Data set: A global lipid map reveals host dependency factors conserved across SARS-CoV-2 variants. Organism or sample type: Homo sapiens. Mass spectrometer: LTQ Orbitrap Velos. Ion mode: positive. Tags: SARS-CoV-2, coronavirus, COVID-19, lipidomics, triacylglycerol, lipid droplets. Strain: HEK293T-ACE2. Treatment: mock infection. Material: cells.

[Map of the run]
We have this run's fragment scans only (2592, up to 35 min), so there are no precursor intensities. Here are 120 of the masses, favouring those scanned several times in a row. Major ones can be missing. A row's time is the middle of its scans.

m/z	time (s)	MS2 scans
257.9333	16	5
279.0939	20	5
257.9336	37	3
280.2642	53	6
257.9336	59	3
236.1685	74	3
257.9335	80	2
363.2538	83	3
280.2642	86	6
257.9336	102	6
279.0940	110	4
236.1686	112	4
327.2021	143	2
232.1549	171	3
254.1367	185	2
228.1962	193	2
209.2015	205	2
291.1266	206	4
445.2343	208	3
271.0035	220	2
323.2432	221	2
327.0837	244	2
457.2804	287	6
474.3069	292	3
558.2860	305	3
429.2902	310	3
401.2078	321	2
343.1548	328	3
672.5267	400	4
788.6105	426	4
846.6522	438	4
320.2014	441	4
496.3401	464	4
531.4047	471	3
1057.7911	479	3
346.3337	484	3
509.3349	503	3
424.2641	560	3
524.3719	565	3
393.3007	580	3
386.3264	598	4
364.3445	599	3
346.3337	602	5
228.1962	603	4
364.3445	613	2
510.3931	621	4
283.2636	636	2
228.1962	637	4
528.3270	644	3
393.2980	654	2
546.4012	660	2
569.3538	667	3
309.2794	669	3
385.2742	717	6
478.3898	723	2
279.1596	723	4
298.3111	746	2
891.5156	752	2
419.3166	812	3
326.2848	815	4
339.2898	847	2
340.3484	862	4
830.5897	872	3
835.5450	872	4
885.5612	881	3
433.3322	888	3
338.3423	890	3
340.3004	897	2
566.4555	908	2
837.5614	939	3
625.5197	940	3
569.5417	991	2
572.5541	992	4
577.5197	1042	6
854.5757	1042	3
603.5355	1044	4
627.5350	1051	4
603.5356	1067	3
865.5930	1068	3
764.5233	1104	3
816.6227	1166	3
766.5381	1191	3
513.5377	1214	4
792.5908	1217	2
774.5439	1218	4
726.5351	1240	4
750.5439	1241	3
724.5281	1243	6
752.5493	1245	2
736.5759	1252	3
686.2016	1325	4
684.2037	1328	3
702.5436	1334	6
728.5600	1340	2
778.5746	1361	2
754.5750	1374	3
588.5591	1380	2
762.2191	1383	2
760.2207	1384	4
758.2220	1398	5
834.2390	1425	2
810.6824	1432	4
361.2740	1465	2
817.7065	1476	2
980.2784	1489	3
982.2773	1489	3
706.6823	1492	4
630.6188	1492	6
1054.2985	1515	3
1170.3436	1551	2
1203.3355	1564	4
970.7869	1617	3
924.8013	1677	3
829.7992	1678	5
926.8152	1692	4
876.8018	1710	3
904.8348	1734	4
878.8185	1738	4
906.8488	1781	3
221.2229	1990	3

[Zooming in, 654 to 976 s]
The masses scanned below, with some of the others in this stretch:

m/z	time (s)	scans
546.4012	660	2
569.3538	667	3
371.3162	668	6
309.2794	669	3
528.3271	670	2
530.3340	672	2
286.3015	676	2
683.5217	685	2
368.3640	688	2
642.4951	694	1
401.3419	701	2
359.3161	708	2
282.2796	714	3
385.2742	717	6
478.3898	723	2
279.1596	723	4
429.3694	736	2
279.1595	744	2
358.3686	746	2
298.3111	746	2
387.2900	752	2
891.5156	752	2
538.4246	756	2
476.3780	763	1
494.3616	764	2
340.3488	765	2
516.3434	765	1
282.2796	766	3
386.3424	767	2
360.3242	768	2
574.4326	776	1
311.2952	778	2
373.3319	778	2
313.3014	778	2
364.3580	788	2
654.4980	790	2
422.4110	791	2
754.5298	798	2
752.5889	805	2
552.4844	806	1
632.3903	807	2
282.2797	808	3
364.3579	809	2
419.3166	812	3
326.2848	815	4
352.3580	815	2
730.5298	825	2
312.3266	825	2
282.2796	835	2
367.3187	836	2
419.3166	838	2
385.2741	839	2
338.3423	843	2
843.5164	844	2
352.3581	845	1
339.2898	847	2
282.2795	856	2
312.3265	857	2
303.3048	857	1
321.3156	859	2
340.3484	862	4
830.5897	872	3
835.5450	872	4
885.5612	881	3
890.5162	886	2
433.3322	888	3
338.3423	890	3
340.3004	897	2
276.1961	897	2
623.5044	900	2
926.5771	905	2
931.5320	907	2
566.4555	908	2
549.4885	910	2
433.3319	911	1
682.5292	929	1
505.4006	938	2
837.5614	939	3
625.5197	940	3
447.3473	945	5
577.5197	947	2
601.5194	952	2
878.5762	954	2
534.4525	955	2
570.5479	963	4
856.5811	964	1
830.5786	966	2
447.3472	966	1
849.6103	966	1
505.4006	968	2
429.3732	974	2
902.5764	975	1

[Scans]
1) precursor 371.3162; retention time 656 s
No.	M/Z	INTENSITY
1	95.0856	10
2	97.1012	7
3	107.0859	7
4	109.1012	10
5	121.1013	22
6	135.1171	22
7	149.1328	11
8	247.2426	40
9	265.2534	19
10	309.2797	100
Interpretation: Ion C22H43O4+, likely [M+H]+ of C22H42O4; structure open. Class: Fatty Acyls.
Peak formulas, by exact mass:
  95.0856 C7H11+
  97.1012 C7H13+
  107.0859 C8H11+
  109.1012 C8H13+
  121.1013 C9H13+
  135.1171 C10H15+
  149.1328 C11H17+
  265.2534 C18H33O+ loss of C4H10O3
  309.2797 C20H37O2+ loss of C2H6O2
Ranked candidates for C22H42O4 [M+H]+:
  2-(2-hydroxyethoxy)ethyl (Z)-octadec-9-enoate, CCCCCCCCC=CCCCCCCCC(=O)OCCOCCO, p=48%
  something else, p=52%

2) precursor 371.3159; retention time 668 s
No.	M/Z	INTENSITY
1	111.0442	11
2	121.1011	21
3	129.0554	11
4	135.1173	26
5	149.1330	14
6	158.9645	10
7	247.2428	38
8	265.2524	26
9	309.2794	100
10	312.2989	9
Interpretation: Ion C22H43O4+, likely [M+H]+ of C22H42O4; structure open. Class: Fatty Acyls.
Peak formulas, by exact mass:
  111.0442 C6H7O2+
  121.1011 C9H13+
  129.0554 C6H9O3+
  135.1173 C10H15+
  149.1330 C11H17+
  265.2524 C18H33O+ loss of C4H10O3
  309.2794 C20H37O2+ loss of C2H6O2
Ranked candidates for C22H42O4 [M+H]+:
  2-(2-hydroxyethoxy)ethyl (Z)-octadec-9-enoate, CCCCCCCCC=CCCCCCCCC(=O)OCCOCCO, p=48%
  something else, p=52%

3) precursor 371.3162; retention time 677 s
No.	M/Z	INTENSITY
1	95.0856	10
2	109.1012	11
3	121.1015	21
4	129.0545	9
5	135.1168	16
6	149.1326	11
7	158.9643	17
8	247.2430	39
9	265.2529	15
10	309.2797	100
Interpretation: Ion C22H43O4+, likely [M+H]+ of C22H42O4; structure open. Class: Fatty Acyls.
Peak formulas, by exact mass:
  95.0856 C7H11+
  109.1012 C8H13+
  121.1015 C9H13+
  129.0545 C6H9O3+
  135.1168 C10H15+
  149.1326 C11H17+
  265.2529 C18H33O+ loss of C4H10O3
  309.2797 C20H37O2+ loss of C2H6O2
Ranked candidates for C22H42O4 [M+H]+:
  2-(2-hydroxyethoxy)ethyl (Z)-octadec-9-enoate, CCCCCCCCC=CCCCCCCCC(=O)OCCOCCO, p=48%
  something else, p=52%

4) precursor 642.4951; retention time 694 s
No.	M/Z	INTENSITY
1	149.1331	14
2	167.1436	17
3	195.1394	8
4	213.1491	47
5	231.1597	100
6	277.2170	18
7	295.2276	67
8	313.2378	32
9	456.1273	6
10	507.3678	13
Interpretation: Ion C36H68NO8+, likely [M+NH4]+ of C36H64O8; structure open.
Peak formulas, by exact mass:
  149.1331 C11H17+
  167.1436 C11H19O+
  213.1491 C12H21O3+
  231.1597 C12H23O4+
  277.2170 C18H29O2+
  295.2276 C18H31O3+
  313.2378 C18H33O4+

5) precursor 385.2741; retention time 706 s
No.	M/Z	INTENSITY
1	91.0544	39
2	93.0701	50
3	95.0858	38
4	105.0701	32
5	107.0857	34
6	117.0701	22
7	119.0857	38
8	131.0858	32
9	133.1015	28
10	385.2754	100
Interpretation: Composition C25H37O3+; not identified further.
Peak formulas, by exact mass:
  91.0544 C7H7+
  93.0701 C7H9+
  95.0858 C7H11+
  105.0701 C8H9+
  107.0857 C8H11+
  117.0701 C9H9+
  119.0857 C9H11+
  131.0858 C10H11+
  133.1015 C10H13+
  385.2754 C25H37O3+ (precursor)

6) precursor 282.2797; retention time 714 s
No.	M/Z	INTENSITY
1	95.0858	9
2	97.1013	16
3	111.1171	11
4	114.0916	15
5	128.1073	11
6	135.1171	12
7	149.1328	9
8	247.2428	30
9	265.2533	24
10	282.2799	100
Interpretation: FA 18:1 amide, C18H35NO, [M+H]+ (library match). Class: fatty acid amide.
Peak formulas, by exact mass:
  95.0858 C7H11+ loss of C11H25NO
  97.1013 C7H13+ loss of C11H23NO
  111.1171 C8H15+ loss of C10H21NO
  114.0916 C6H12NO+ loss of C12H24
  128.1073 C7H14NO+ loss of C11H22
  135.1171 C10H15+
  149.1328 C11H17+
  247.2428 C18H31+ loss of H2O + NH3
  265.2533 C18H33O+ loss of NH3
  282.2799 C18H36NO+ (precursor)

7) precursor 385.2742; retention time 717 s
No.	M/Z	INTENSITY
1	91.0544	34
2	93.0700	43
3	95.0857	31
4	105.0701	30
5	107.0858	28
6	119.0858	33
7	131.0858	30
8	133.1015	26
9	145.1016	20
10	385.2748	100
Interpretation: Composition C25H37O3+; not identified further.
Peak formulas, by exact mass:
  91.0544 C7H7+
  93.0700 C7H9+
  95.0857 C7H11+
  105.0701 C8H9+
  107.0858 C8H11+
  119.0858 C9H11+
  131.0858 C10H11+
  133.1015 C10H13+
  145.1016 C11H13+
  385.2748 C25H37O3+ (precursor)

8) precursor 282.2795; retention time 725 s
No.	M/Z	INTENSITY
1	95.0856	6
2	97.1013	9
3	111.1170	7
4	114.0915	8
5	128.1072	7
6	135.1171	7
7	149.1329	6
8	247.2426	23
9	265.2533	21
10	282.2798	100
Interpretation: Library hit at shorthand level: FA 18:1 amide | C18H35NO | [M+H]+. Belongs to fatty acid amide.
Peak formulas, by exact mass:
  95.0856 C7H11+ loss of C11H25NO
  97.1013 C7H13+ loss of C11H23NO
  111.1170 C8H15+ loss of C10H21NO
  114.0915 C6H12NO+ loss of C12H24
  128.1072 C7H14NO+ loss of C11H22
  135.1171 C10H15+
  149.1329 C11H17+
  247.2426 C18H31+ loss of H2O + NH3
  265.2533 C18H33O+ loss of NH3
  282.2798 C18H36NO+ (precursor)

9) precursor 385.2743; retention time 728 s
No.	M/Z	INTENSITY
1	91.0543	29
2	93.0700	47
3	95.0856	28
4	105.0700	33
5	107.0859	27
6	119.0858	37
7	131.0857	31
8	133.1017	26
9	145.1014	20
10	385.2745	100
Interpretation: Composition C25H37O3+; not identified further.
Peak formulas, by exact mass:
  91.0543 C7H7+
  93.0700 C7H9+
  95.0856 C7H11+
  105.0700 C8H9+
  107.0859 C8H11+
  119.0858 C9H11+
  131.0857 C10H11+
  133.1017 C10H13+
  145.1014 C11H13+
  385.2745 C25H37O3+ (precursor)

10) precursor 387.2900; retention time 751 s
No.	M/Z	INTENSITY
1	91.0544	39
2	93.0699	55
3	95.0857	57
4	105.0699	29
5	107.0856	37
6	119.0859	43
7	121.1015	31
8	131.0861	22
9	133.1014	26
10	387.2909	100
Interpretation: Composition C25H39O3+; not identified further.
Peak formulas, by exact mass:
  91.0544 C7H7+
  93.0699 C7H9+
  95.0857 C7H11+
  105.0699 C8H9+
  107.0856 C8H11+
  119.0859 C9H11+
  121.1015 C9H13+
  131.0861 C10H11+
  133.1014 C10H13+
  387.2909 C25H39O3+ (precursor)

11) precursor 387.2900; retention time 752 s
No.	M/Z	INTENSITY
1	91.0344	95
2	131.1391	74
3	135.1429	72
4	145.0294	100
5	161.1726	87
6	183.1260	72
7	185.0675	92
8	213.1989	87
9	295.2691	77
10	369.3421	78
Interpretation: Ion formula probably C25H39O3+. Some main peaks are unassigned, so the spectrum may be mixed.

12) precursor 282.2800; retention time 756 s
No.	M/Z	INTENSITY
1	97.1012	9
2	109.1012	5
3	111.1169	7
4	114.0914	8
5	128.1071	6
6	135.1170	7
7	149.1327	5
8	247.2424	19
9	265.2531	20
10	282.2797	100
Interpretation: [M+H]+ of FA 18:1 amide, C18H35NO; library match, given at the level the spectrum supports. Compound class: fatty acid amide.
Peak formulas, by exact mass:
  97.1012 C7H13+ loss of C11H23NO
  109.1012 C8H13+ loss of C10H23NO
  111.1169 C8H15+ loss of C10H21NO
  114.0914 C6H12NO+ loss of C12H24
  128.1071 C7H14NO+ loss of C11H22
  135.1170 C10H15+
  149.1327 C11H17+
  247.2424 C18H31+ loss of H2O + NH3
  265.2531 C18H33O+ loss of NH3
  282.2797 C18H36NO+ (precursor)

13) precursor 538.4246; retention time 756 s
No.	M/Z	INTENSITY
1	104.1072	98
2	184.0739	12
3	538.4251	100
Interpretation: Composition C28H61NO6P+; not identified further.
Peak formulas, by exact mass:
  104.1072 C5H14NO+
  184.0739 C5H15NO4P+
  538.4251 C28H61NO6P+ (precursor)

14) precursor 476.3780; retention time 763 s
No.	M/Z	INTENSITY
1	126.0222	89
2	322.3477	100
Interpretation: Likely N-tetracosanoyl-taurine, CCCCCCCCCCCCCCCCCCCCCCCC(=O)NCCS(=O)(=O)O or a close isomer (C26H53NO4S, [M+H]+). Class: Fatty Acyls.
Peak formulas, by exact mass:
  126.0222 C2H8NO3S+
  322.3477 C22H44N+ loss of C4H10O4S

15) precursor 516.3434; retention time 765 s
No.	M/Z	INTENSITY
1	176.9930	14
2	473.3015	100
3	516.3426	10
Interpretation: Likely the lipid LPE O-20:1 (C25H52NO6P, [M+Na]+).
Peak formulas, by exact mass:
  176.9930 C3H7NaO5P+
  473.3015 C23H47NaO6P+ loss of C2H5N
  516.3426 C25H52NNaO6P+ (precursor)

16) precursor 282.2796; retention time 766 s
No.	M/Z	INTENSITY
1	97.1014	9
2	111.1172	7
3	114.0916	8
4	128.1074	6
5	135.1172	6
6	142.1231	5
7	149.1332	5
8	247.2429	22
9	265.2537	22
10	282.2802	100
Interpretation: FA 18:1 amide, C18H35NO, [M+H]+ (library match). (fatty acid amide).
Peak formulas, by exact mass:
  97.1014 C7H13+ loss of C11H23NO
  111.1172 C8H15+ loss of C10H21NO
  114.0916 C6H12NO+ loss of C12H24
  128.1074 C7H14NO+ loss of C11H22
  135.1172 C10H15+
  142.1231 C8H16NO+ loss of C10H20
  149.1332 C11H17+
  247.2429 C18H31+ loss of H2O + NH3
  265.2537 C18H33O+ loss of NH3
  282.2802 C18H36NO+ (precursor)

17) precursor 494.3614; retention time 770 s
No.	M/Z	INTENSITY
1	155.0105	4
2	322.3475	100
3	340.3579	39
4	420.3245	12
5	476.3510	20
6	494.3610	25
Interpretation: Comes out with scan 15, and together they fit one molecule, C25H52NO6P, as [M+Na]+ there and [M+H]+ here. Lipid LPE O-20:1 (C25H52NO6P, [M+H]+); chains and positions are not fixed.
Peak formulas, by exact mass:
  155.0105 C3H8O5P+
  322.3475 C22H44N+ loss of C3H9O6P
  340.3579 C22H46NO+ loss of C3H7O5P
  420.3245 C22H47NO4P+ loss of C3H6O2
  476.3510 C25H51NO5P+ loss of H2O
  494.3610 C25H53NO6P+ (precursor)

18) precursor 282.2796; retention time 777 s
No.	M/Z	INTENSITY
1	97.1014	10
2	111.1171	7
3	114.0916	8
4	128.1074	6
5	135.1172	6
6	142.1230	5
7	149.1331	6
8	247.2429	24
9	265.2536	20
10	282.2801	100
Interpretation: [M+H]+ of FA 18:1 amide, C18H35NO; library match, given at the level the spectrum supports. Double-bond position and branching are not determined. Class: fatty acid amide.
Peak formulas, by exact mass:
  97.1014 C7H13+ loss of C11H23NO
  111.1171 C8H15+ loss of C10H21NO
  114.0916 C6H12NO+ loss of C12H24
  128.1074 C7H14NO+ loss of C11H22
  135.1172 C10H15+
  142.1230 C8H16NO+ loss of C10H20
  149.1331 C11H17+
  247.2429 C18H31+ loss of H2O + NH3
  265.2536 C18H33O+ loss of NH3
  282.2801 C18H36NO+ (precursor)

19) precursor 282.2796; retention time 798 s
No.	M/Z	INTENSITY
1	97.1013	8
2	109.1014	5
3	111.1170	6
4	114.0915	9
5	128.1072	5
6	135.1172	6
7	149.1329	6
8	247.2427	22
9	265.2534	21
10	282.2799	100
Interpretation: Lipid FA 18:1 amide (C18H35NO, [M+H]+), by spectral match. (fatty acid amide).
Peak formulas, by exact mass:
  97.1013 C7H13+ loss of C11H23NO
  109.1014 C8H13+ loss of C10H23NO
  111.1170 C8H15+ loss of C10H21NO
  114.0915 C6H12NO+ loss of C12H24
  128.1072 C7H14NO+ loss of C11H22
  135.1172 C10H15+
  149.1329 C11H17+
  247.2427 C18H31+ loss of H2O + NH3
  265.2534 C18H33O+ loss of NH3
  282.2799 C18H36NO+ (precursor)

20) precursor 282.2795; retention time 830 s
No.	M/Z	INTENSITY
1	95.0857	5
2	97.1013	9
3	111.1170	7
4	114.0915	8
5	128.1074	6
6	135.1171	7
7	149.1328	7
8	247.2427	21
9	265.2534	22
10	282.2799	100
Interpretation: Lipid FA 18:1 amide (C18H35NO, [M+H]+), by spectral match. Belongs to fatty acid amide.
Peak formulas, by exact mass:
  95.0857 C7H11+ loss of C11H25NO
  97.1013 C7H13+ loss of C11H23NO
  111.1170 C8H15+ loss of C10H21NO
  114.0915 C6H12NO+ loss of C12H24
  128.1074 C7H14NO+ loss of C11H22
  135.1171 C10H15+
  149.1328 C11H17+
  247.2427 C18H31+ loss of H2O + NH3
  265.2534 C18H33O+ loss of NH3
  282.2799 C18H36NO+ (precursor)

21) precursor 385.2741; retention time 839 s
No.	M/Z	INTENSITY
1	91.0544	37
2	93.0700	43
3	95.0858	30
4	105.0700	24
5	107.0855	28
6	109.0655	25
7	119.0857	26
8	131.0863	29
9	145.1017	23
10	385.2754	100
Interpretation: Composition C25H37O3+; not identified further.
Peak formulas, by exact mass:
  91.0544 C7H7+
  93.0700 C7H9+
  95.0858 C7H11+
  105.0700 C8H9+
  107.0855 C8H11+
  109.0655 C7H9O+
  119.0857 C9H11+
  131.0863 C10H11+
  145.1017 C11H13+
  385.2754 C25H37O3+ (precursor)

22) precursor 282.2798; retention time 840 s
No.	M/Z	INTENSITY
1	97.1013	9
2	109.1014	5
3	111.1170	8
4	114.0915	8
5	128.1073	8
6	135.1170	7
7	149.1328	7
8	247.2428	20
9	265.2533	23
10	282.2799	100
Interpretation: [M+H]+ of FA 18:1 amide, C18H35NO; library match, given at the level the spectrum supports. Belongs to fatty acid amide.
Peak formulas, by exact mass:
  97.1013 C7H13+ loss of C11H23NO
  109.1014 C8H13+ loss of C10H23NO
  111.1170 C8H15+ loss of C10H21NO
  114.0915 C6H12NO+ loss of C12H24
  128.1073 C7H14NO+ loss of C11H22
  135.1170 C10H15+
  149.1328 C11H17+
  247.2428 C18H31+ loss of H2O + NH3
  265.2533 C18H33O+ loss of NH3
  282.2799 C18H36NO+ (precursor)

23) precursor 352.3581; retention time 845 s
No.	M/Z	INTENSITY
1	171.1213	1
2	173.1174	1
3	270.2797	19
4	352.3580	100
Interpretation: Composition C23H46NO+; not identified further.
Peak formulas, by exact mass:
  270.2797 C17H36NO+ loss of C6H10
  352.3580 C23H46NO+ (precursor)

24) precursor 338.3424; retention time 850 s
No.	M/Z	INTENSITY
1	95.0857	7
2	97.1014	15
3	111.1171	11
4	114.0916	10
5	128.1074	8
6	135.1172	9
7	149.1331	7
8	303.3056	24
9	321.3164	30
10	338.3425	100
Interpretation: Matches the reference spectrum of FA 22:1 amide: C22H43NO, ion [M+H]+. (fatty acid amide).
Peak formulas, by exact mass:
  97.1014 C7H13+
  111.1171 C8H15+
  114.0916 C6H12NO+
  128.1074 C7H14NO+
  135.1172 C10H15+
  149.1331 C11H17+
  303.3056 C22H39+ loss of H2O + NH3
  321.3164 C22H41O+ loss of NH3
  338.3425 C22H44NO+ (precursor)

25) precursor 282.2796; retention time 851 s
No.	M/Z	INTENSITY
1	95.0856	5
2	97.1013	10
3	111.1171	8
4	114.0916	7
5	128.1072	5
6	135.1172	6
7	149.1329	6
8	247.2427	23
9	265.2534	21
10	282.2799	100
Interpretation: Lipid FA 18:1 amide (C18H35NO, [M+H]+), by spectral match. Double-bond position and branching are not determined. (fatty acid amide).
Peak formulas, by exact mass:
  95.0856 C7H11+ loss of C11H25NO
  97.1013 C7H13+ loss of C11H23NO
  111.1171 C8H15+ loss of C10H21NO
  114.0916 C6H12NO+ loss of C12H24
  128.1072 C7H14NO+ loss of C11H22
  135.1172 C10H15+
  149.1329 C11H17+
  247.2427 C18H31+ loss of H2O + NH3
  265.2534 C18H33O+ loss of NH3
  282.2799 C18H36NO+ (precursor)

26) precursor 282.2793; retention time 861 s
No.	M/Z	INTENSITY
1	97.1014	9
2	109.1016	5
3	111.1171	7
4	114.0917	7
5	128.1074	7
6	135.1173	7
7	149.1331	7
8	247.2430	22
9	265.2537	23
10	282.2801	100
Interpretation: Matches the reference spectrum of FA 18:1 amide: C18H35NO, ion [M+H]+. Belongs to fatty acid amide.
Peak formulas, by exact mass:
  97.1014 C7H13+ loss of C11H23NO
  109.1016 C8H13+ loss of C10H23NO
  111.1171 C8H15+ loss of C10H21NO
  114.0917 C6H12NO+ loss of C12H24
  128.1074 C7H14NO+ loss of C11H22
  135.1173 C10H15+
  149.1331 C11H17+
  247.2430 C18H31+ loss of H2O + NH3
  265.2537 C18H33O+ loss of NH3
  282.2801 C18H36NO+ (precursor)

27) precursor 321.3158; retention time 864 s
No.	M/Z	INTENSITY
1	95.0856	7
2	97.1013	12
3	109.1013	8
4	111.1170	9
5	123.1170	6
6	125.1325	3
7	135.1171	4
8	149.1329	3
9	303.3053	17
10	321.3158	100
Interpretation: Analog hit: Lactobacillic acid | CCCCCCC1CC1CCCCCCCCCC(=O)O | [M+H-H2O]+ | delta +42.0470 | +C3H6. That gives C22H41O+.
Peak formulas, by exact mass:
  95.0856 C7H11+
  97.1013 C7H13+
  109.1013 C8H13+
  111.1170 C8H15+
  123.1170 C9H15+ loss of C13H26O
  125.1325 C9H17+ loss of C13H24O
  135.1171 C10H15+ loss of C12H26O
  149.1329 C11H17+ loss of C11H24O
  303.3053 C22H39+ loss of H2O
  321.3158 C22H41O+ (precursor)

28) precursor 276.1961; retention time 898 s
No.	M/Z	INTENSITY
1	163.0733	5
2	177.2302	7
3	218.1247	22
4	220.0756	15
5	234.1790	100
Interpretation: Composition C17H26NO2+; not identified further. A better scan would help confirm this. Some main peaks are unassigned, so the spectrum may be mixed.

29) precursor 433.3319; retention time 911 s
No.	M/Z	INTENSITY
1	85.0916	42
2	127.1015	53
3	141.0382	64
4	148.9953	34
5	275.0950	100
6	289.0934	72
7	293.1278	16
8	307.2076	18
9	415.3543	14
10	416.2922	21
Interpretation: Composition C27H45O4+; not identified further. A better scan would help confirm this. Some main peaks are unassigned, so the spectrum may be mixed.

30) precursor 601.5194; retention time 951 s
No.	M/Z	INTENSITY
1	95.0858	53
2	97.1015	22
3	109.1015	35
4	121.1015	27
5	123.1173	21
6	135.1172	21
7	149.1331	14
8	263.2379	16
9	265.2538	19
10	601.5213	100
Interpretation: Ion C39H69O4+, likely [M+H-H2O]+ of C39H70O5; structure open. Class: Glycerolipids.
Peak formulas, by exact mass:
  95.0858 C7H11+
  97.1015 C7H13+
  109.1015 C8H13+
  121.1015 C9H13+
  123.1173 C9H15+
  135.1172 C10H15+
  149.1331 C11H17+
  263.2379 C18H31O+
  265.2538 C18H33O+
  601.5213 C39H69O4+ (precursor)

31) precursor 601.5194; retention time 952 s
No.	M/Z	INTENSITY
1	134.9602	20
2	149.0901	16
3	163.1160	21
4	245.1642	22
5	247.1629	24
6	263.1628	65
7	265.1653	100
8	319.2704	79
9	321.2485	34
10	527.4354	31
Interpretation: Composition C39H69O4+; not identified further. A better scan would help confirm this. Some main peaks are unassigned, so the spectrum may be mixed.

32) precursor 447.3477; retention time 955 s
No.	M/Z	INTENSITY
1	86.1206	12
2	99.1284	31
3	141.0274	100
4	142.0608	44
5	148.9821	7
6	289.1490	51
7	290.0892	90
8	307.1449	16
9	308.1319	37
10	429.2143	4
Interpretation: Ion formula probably C28H47O4+. A better scan would help confirm this. Some main peaks are unassigned, so the spectrum may be mixed.

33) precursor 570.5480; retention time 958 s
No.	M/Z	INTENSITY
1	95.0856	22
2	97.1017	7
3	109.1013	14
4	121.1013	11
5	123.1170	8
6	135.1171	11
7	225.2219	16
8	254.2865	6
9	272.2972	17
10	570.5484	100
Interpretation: By mass alone: 135.1171 C10H15+, 123.1170 C9H15+, 121.1013 C9H13+, 109.1013 C8H13+, 97.1017 C7H13+, 95.0856 C7H11+.

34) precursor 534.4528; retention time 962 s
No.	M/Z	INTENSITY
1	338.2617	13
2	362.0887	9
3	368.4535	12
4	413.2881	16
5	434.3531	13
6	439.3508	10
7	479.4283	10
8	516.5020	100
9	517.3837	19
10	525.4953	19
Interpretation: Ion formula probably C33H60NO4+. A better scan would help confirm this. Some main peaks are unassigned, so the spectrum may be mixed.

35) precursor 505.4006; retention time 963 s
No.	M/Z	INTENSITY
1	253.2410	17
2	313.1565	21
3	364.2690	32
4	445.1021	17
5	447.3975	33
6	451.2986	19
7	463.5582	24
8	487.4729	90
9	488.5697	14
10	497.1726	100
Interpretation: Ion formula probably C30H53N2O4+. A better scan would help confirm this. Some main peaks are unassigned, so the spectrum may be mixed.

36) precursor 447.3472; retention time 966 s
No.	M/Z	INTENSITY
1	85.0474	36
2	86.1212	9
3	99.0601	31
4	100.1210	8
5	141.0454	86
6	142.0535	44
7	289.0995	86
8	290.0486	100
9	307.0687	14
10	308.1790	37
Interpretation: Ion formula probably C28H47O4+. A better scan would help confirm this. Some main peaks are unassigned, so the spectrum may be mixed.

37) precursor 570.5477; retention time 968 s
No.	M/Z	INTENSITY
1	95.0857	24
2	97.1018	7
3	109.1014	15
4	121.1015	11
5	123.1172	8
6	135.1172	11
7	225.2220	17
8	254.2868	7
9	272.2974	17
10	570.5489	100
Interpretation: By mass alone: 135.1172 C10H15+, 123.1172 C9H15+, 121.1015 C9H13+, 109.1014 C8H13+, 97.1018 C7H13+, 95.0857 C7H11+.

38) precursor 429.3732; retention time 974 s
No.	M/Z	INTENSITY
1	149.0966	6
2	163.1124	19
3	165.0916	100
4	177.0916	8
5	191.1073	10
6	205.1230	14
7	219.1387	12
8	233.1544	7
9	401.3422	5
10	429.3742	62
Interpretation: Composition C29H49O2+; not identified further. Class: Prenol lipids.
Peak formulas, by exact mass:
  149.0966 C10H13O+
  163.1124 C11H15O+
  165.0916 C10H13O2+
  177.0916 C11H13O2+
  191.1073 C12H15O2+
  205.1230 C13H17O2+
  219.1387 C14H19O2+
  233.1544 C15H21O2+ loss of C14H28
  401.3422 C27H45O2+ loss of C2H4
  429.3742 C29H49O2+ (precursor)

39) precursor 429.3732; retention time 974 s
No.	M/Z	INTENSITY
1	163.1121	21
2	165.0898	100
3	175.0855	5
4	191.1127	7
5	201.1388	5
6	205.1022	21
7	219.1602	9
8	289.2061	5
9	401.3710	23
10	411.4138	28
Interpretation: Ion formula probably C29H49O2+.

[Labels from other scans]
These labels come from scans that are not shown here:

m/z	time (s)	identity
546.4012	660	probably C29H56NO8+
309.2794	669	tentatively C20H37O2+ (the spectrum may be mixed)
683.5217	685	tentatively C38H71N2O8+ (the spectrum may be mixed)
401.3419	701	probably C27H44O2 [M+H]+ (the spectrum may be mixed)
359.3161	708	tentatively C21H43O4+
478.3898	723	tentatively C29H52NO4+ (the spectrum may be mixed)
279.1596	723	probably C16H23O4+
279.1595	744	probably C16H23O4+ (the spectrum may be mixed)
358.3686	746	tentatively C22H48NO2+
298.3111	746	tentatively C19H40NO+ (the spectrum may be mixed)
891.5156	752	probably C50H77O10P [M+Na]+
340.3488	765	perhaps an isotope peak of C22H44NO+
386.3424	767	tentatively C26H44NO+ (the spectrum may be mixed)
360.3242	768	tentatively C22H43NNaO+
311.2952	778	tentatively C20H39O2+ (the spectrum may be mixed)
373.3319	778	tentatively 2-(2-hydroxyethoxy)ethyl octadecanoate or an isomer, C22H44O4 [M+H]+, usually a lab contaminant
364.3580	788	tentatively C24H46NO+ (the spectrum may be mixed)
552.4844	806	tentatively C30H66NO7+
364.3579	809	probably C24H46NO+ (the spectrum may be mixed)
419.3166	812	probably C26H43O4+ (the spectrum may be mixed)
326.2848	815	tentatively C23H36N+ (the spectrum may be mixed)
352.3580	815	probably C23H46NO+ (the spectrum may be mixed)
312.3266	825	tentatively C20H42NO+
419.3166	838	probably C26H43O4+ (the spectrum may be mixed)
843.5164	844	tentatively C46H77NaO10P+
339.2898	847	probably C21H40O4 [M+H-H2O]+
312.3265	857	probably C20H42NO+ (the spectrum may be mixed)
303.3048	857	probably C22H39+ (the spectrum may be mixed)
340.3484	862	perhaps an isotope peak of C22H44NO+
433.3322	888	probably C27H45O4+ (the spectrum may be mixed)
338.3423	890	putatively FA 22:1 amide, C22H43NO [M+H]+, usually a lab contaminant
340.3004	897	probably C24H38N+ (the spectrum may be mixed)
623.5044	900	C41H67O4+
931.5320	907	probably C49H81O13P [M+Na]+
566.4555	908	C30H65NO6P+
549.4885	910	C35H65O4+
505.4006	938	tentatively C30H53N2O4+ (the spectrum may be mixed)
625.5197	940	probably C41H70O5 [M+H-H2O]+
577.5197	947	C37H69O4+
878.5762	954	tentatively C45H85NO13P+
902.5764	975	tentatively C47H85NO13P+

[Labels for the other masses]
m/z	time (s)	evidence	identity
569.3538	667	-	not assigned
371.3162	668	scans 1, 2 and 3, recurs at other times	probably C22H42O4 [M+H]+ (perhaps background, or a peak's tail)
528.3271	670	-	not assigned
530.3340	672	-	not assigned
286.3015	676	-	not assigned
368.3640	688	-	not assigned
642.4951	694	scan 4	probably C36H64O8 [M+NH4]+
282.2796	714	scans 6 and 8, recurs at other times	putatively FA 18:1 amide, C18H35NO [M+H]+, usually a lab contaminant (perhaps background, or a peak's tail)
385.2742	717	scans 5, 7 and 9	C25H37O3+
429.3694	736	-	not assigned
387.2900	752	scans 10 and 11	C25H39O3+
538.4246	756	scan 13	C28H61NO6P+
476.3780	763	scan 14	likely N-tetracosanoyl-taurine or an isomer, C26H53NO4S [M+H]+
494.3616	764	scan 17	LPE O-20:1, C25H52NO6P [M+H]+
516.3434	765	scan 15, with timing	probably [M+Na]+ of the molecule that gives 494.3616 (LPE O-20:1)
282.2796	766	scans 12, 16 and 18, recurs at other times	putatively FA 18:1 amide, C18H35NO [M+H]+, usually a lab contaminant (perhaps background, or a peak's tail)
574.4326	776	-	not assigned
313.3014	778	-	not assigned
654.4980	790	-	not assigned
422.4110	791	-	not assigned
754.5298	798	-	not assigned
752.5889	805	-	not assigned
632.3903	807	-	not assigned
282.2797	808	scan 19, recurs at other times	putatively FA 18:1 amide, C18H35NO [M+H]+, usually a lab contaminant (perhaps background, or a peak's tail)
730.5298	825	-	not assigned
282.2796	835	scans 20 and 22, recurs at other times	putatively FA 18:1 amide, C18H35NO [M+H]+, usually a lab contaminant (perhaps background, or a peak's tail)
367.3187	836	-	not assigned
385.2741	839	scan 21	C25H37O3+
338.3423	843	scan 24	putatively FA 22:1 amide, C22H43NO [M+H]+, usually a lab contaminant
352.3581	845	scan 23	C23H46NO+
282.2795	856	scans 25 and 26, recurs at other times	putatively FA 18:1 amide, C18H35NO [M+H]+, usually a lab contaminant (perhaps background, or a peak's tail)
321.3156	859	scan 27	C22H41O+
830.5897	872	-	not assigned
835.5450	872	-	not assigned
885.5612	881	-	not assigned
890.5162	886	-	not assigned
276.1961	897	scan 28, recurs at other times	probably C17H26NO2+ (the spectrum may be mixed) (perhaps background, or a peak's tail)
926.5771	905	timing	probably [M+NH4]+ of the molecule that gives 931.5320 (C49H81O13P)
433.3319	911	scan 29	probably C27H45O4+ (the spectrum may be mixed)
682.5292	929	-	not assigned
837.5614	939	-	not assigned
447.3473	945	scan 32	tentatively C28H47O4+ (the spectrum may be mixed)
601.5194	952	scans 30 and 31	probably C39H70O5 [M+H-H2O]+
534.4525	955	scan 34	tentatively C33H60NO4+ (the spectrum may be mixed)
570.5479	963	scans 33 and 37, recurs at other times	not assigned (perhaps background, or a peak's tail)
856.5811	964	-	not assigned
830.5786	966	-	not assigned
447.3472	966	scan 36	tentatively C28H47O4+ (the spectrum may be mixed)
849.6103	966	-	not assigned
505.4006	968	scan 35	tentatively C30H53N2O4+ (the spectrum may be mixed)
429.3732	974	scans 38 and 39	C29H49O2+

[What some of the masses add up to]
- At 764 s, 2 masses probably come from one molecule, LPE O-20:1 (C25H52NO6P): 494.3616 [M+H]+ and 516.3434 [M+Na]+.
- At 907 s, 2 masses probably come from one molecule, C49H81O13P: 931.5320 [M+Na]+ and 926.5771 [M+NH4]+.